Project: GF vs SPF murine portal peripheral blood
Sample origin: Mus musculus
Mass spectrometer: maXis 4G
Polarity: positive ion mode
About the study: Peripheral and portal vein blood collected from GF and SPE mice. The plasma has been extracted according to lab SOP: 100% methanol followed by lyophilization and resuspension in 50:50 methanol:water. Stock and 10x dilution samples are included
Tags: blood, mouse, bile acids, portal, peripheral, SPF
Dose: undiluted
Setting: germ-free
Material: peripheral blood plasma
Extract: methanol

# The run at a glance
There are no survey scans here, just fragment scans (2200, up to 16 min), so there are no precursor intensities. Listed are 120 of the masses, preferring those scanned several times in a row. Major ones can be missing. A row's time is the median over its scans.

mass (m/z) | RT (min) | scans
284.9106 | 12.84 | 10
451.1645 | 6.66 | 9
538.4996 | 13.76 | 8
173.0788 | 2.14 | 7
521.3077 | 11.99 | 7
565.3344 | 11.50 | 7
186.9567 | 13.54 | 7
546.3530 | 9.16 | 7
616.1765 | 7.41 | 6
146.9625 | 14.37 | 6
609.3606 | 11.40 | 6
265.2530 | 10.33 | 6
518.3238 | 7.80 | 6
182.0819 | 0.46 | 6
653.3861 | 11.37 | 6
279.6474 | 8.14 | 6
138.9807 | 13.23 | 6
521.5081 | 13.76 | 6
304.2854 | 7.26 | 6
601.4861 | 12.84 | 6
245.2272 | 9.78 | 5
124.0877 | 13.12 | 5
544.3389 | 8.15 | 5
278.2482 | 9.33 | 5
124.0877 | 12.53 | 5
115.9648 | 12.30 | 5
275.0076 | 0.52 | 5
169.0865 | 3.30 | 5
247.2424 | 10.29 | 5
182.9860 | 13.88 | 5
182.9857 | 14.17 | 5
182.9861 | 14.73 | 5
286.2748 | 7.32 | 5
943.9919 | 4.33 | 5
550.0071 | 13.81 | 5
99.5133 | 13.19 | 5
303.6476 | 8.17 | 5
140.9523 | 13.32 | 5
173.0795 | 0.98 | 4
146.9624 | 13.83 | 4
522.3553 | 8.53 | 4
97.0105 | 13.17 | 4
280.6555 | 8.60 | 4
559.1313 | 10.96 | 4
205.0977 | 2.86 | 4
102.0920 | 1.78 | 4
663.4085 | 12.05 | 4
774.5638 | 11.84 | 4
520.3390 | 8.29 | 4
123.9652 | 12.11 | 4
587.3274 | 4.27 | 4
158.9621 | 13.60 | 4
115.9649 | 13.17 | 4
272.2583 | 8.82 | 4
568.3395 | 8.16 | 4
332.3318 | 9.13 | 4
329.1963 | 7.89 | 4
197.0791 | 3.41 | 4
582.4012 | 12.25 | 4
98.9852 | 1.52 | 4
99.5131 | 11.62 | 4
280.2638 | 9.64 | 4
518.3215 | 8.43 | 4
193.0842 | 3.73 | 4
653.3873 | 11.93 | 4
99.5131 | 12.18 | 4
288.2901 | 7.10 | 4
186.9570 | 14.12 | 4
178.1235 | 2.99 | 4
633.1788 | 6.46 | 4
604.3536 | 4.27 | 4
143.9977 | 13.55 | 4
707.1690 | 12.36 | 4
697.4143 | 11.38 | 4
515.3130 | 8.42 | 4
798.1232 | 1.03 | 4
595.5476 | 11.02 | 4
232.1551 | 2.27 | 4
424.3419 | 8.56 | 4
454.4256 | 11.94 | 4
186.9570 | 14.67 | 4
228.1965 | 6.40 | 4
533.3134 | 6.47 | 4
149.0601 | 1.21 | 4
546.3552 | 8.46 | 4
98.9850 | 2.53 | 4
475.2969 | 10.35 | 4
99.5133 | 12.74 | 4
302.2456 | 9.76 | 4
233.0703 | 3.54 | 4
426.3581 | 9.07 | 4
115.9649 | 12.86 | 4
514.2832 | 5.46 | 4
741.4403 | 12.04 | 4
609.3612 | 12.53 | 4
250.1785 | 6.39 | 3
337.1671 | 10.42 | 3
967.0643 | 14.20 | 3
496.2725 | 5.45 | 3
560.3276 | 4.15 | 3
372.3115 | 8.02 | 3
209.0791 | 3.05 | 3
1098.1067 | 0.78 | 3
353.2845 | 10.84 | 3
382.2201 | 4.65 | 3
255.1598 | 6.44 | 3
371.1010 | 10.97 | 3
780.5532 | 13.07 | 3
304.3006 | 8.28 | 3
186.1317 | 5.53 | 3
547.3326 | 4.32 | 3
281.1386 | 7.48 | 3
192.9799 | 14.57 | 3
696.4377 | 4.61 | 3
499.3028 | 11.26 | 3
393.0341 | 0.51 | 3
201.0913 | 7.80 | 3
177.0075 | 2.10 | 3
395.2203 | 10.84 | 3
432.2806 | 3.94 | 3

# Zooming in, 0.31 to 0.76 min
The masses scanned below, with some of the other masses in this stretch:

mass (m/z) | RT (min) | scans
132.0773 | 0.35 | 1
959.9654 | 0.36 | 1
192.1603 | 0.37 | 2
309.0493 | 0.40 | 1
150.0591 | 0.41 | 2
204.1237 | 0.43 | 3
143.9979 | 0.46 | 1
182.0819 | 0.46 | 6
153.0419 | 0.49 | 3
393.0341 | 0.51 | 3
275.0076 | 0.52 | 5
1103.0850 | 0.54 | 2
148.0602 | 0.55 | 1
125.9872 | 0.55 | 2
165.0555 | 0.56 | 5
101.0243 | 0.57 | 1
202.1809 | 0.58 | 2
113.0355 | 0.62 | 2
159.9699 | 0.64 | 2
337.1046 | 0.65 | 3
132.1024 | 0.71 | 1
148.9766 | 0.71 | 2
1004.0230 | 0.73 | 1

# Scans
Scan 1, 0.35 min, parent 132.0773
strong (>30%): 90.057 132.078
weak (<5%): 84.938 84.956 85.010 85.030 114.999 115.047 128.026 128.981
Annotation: Ion formula C4H10N3O2+; adduct and structure open. A better scan would help confirm this.

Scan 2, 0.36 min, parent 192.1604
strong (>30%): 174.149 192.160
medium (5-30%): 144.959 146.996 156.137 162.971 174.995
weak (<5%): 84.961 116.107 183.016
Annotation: Best ion formula, uncertain: C9H22NO3+.

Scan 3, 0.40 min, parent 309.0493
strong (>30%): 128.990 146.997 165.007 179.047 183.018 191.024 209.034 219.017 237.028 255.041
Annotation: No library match. No confident formula. Neutral losses: C6H10O5 to 146.997.

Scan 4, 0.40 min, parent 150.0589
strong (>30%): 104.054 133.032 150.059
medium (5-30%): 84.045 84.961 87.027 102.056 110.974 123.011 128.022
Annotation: Likely formula C5H11NO2S ([M+H]+, ion C5H12NO2S+). A better scan would help confirm this. Confidence 0.84.
Annotated peaks:
150.059: precursor
133.032: C5H9O2S+
104.054: C4H10NS+
102.056: C4H8NO2+
87.027: C4H7S+
84.045: C4H6NO+
Possible structures for C5H11NO2S [M+H]+ (probability):
Methionine, CSCCC(N)C(=O)O 32%
not listed 68%

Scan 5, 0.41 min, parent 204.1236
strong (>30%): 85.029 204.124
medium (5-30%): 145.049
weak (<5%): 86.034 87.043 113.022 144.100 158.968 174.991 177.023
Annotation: Ion formula C9H18NO4+; adduct and structure open. Confidence 0.98. Class: Carboxylic acids and derivatives. A better scan would help confirm this.
Annotated peaks:
204.124: precursor
85.029: C4H5O2+

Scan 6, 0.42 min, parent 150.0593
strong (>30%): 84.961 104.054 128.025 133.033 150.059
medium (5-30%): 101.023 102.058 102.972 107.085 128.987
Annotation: Likely formula C5H11NO2S ([M+H]+, ion C5H12NO2S+). A better scan would help confirm this. Confidence 0.82.
Annotated peaks:
150.059: precursor
133.033: C5H9O2S+
104.054: C4H10NS+
Possible structures for C5H11NO2S [M+H]+ (probability):
Methionine, CSCCC(N)C(=O)O 29%
not listed 71%

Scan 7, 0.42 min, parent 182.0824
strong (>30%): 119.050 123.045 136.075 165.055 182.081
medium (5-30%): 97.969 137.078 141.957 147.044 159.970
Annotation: Best ion formula, uncertain: C9H12NO3+. A better scan would help confirm this. Confidence 0.73.
Annotated peaks:
182.081: precursor
165.055: C9H9O3+
123.045: C7H7O2+
119.050: C8H7O+

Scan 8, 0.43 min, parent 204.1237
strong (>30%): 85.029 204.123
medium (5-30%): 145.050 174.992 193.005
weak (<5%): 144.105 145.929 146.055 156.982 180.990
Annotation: Ion formula C9H18NO4+; adduct and structure open. Confidence 0.98. Class: Carboxylic acids and derivatives. A better scan would help confirm this.
Annotated peaks:
204.123: precursor
145.050: C6H9O4+
85.029: C4H5O2+

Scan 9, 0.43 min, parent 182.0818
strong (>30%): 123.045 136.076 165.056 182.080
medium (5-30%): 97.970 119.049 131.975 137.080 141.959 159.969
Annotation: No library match. Tentative formulas, best first: C9H12NO3+, score 0.85. If right, neutral C9H11NO3, [M+H]+. Under C9H12NO3+: assigned ions: 165.056 C9H9O3+, 136.076 C8H10NO+, 123.045 C7H7O2+. Neutral losses: NH3 to 165.056, CH2O2 to 136.076.

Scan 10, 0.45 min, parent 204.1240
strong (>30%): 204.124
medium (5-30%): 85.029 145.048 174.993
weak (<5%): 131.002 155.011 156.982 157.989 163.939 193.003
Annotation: Best ion formula, uncertain: C9H18NO4+.

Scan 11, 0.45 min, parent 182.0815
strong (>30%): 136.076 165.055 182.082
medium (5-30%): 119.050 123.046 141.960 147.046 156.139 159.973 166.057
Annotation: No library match. Tentative formulas, best first: C9H12NO3+, score 0.89. If right, neutral C9H11NO3, [M+H]+. Under C9H12NO3+: fragment formulas: 165.055 C9H9O3+, 136.076 C8H10NO+, 123.046 C7H7O2+, 119.050 C8H7O+. Neutral losses: NH3 to 165.055, H2O + NH3 to 147.046, CH2O2 to 136.076.

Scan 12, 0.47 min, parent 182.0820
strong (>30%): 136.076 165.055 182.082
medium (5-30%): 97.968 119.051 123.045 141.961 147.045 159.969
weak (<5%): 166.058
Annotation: Best structure, with high confidence: Tyrosine, NC(Cc1ccc(O)cc1)C(=O)O (C9H11NO3, [M+H]+). Confidence 0.91. Class: Carboxylic acids and derivatives. A better scan would help confirm this.
Annotated peaks:
182.082: precursor
165.055: C9H9O3+
147.045: C9H7O2+
136.076: C8H10NO+ tyrosine immonium
123.045: C7H7O2+
Possible structures for C9H11NO3 [M+H]+ (probability):
Tyrosine, NC(Cc1ccc(O)cc1)C(=O)O 91%
not listed 9%

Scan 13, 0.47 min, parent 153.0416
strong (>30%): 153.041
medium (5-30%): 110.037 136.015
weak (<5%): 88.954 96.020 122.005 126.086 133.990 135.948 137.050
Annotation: Best ion formula, uncertain: C5H5N4O2+.

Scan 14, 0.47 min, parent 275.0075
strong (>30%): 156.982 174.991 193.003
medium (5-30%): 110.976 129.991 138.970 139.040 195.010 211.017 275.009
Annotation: Reads as metal adduct ion. A better scan would help confirm this. Confidence 0.83.

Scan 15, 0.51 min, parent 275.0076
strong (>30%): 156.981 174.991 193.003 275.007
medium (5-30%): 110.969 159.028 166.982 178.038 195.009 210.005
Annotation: Reads as metal adduct ion. A better scan would help confirm this. Confidence 0.83.

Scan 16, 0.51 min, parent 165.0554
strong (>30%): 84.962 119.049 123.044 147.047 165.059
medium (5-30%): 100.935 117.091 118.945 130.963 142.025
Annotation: Best ion formula, uncertain: C9H9O3+.

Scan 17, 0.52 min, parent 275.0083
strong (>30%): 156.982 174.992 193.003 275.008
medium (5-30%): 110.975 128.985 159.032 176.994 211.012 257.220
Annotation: Reads as metal adduct ion. A better scan would help confirm this. Confidence 0.79.

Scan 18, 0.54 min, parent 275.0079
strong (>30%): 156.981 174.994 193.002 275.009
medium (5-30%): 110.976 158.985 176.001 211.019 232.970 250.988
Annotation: Reads as metal adduct ion. A better scan would help confirm this. Confidence 0.83.

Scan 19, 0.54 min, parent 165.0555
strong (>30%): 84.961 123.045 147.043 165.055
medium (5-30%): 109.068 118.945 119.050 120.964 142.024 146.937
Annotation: Ion formula C9H9O3+; adduct and structure open. A better scan would help confirm this.

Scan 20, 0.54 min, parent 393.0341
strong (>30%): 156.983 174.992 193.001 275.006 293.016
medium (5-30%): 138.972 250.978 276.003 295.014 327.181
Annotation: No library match. Tentative formulas, best first: C11H13N4O10S+, score 0.14.

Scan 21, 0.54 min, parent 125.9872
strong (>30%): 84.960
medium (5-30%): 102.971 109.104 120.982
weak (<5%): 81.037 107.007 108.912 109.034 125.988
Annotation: Probably not a sample metabolite as such: calcium adduct ion, CaC3H4NO2+. Confidence 0.65.

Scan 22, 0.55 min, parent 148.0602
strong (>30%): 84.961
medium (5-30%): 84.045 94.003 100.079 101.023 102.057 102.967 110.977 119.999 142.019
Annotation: Likely formula C5H9NO4 ([M+H]+, ion C5H10NO4+). Some main peaks are unassigned, so the spectrum may be mixed.

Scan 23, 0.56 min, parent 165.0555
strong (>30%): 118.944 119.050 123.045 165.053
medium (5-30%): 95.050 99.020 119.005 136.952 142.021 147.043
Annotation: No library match. No confident formula. Neutral losses: C2H2O to 123.045, CH2O2 to 119.050. Small ions: 123.045 C7H7O2+.

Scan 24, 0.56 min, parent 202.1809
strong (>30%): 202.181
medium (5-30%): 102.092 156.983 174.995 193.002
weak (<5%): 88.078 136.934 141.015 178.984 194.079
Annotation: Best ion formula, uncertain: C11H24NO2+.

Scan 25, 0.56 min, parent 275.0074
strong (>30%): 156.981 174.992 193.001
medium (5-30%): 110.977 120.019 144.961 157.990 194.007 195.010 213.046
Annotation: Reads as metal adduct ion. A better scan would help confirm this. Confidence 0.83.

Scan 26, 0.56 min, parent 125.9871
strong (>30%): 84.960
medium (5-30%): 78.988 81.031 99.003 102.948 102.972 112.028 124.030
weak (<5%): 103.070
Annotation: Reads as inorganic or metal-containing ion. A better scan would help confirm this. Confidence 0.67.

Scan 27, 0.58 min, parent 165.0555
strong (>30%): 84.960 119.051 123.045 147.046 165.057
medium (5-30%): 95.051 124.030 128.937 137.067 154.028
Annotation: Best ion formula, uncertain: C9H9O3+.

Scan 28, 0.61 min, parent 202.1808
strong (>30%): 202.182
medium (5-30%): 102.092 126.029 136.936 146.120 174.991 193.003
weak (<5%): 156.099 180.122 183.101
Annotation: Best ion formula, uncertain: C11H24NO2+. A better scan would help confirm this.

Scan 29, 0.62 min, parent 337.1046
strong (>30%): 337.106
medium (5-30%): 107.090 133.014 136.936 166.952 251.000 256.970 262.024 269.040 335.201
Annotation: Best ion formula, uncertain: C18H18NaO5+.

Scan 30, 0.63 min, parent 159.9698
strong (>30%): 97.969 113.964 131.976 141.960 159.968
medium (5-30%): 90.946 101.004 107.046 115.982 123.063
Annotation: Reads as inorganic or metal-containing ion. Confidence 0.80.

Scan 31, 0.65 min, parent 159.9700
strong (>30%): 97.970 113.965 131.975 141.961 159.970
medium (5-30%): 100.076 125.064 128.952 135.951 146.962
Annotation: Best ion formula, uncertain: C4H2NO4S+. Confidence 0.87.
Annotated peaks:
159.970: precursor
146.962: C3HNO4S+•
141.961: C4NO3S+
131.975: C3H2NO3S+
113.965: C3NO2S+
97.970: C3NOS+

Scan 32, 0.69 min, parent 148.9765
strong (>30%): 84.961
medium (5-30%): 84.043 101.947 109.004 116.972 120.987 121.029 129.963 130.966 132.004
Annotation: Probably not a sample metabolite as such: iron adduct ion, FeC2H7NO3+. Confidence 0.96.

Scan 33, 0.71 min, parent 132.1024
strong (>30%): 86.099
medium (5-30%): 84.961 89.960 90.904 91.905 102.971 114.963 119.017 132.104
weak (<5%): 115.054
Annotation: Ion formula C6H14NO2+; adduct and structure open. A better scan would help confirm this.

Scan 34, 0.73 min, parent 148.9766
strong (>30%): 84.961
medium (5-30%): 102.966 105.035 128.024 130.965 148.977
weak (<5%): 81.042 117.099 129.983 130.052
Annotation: Reads as inorganic or metal-containing ion. Confidence 0.80.

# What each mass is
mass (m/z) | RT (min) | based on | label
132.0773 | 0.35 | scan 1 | probably C4H10N3O2+
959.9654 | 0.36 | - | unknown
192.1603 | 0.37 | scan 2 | tentatively C9H22NO3+
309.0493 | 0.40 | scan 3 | unknown
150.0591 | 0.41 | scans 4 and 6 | probably C5H11NO2S [M+H]+
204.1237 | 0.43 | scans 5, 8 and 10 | probably C9H18NO4+
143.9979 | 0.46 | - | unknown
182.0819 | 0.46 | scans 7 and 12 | likely Tyrosine, C9H11NO3 [M+H]+
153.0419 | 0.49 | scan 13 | tentatively C5H5N4O2+
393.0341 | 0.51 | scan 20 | unknown
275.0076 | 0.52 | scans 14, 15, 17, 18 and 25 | probably a metal adduct ion
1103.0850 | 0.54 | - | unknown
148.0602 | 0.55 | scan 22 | probably C5H9NO4 [M+H]+ (the spectrum may be mixed)
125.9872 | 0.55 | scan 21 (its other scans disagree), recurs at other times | probably a calcium adduct ion (perhaps background, or a peak's tail)
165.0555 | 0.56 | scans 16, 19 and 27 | tentatively C9H9O3+
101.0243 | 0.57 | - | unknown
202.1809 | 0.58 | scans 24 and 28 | tentatively C11H24NO2+
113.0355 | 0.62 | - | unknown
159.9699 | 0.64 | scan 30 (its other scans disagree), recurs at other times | probably an inorganic or metal-containing ion (perhaps background, or a peak's tail)
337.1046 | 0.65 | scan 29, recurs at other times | tentatively C18H18NaO5+ (perhaps background, or a peak's tail)
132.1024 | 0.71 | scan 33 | probably C6H14NO2+
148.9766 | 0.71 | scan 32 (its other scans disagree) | probably an iron adduct ion
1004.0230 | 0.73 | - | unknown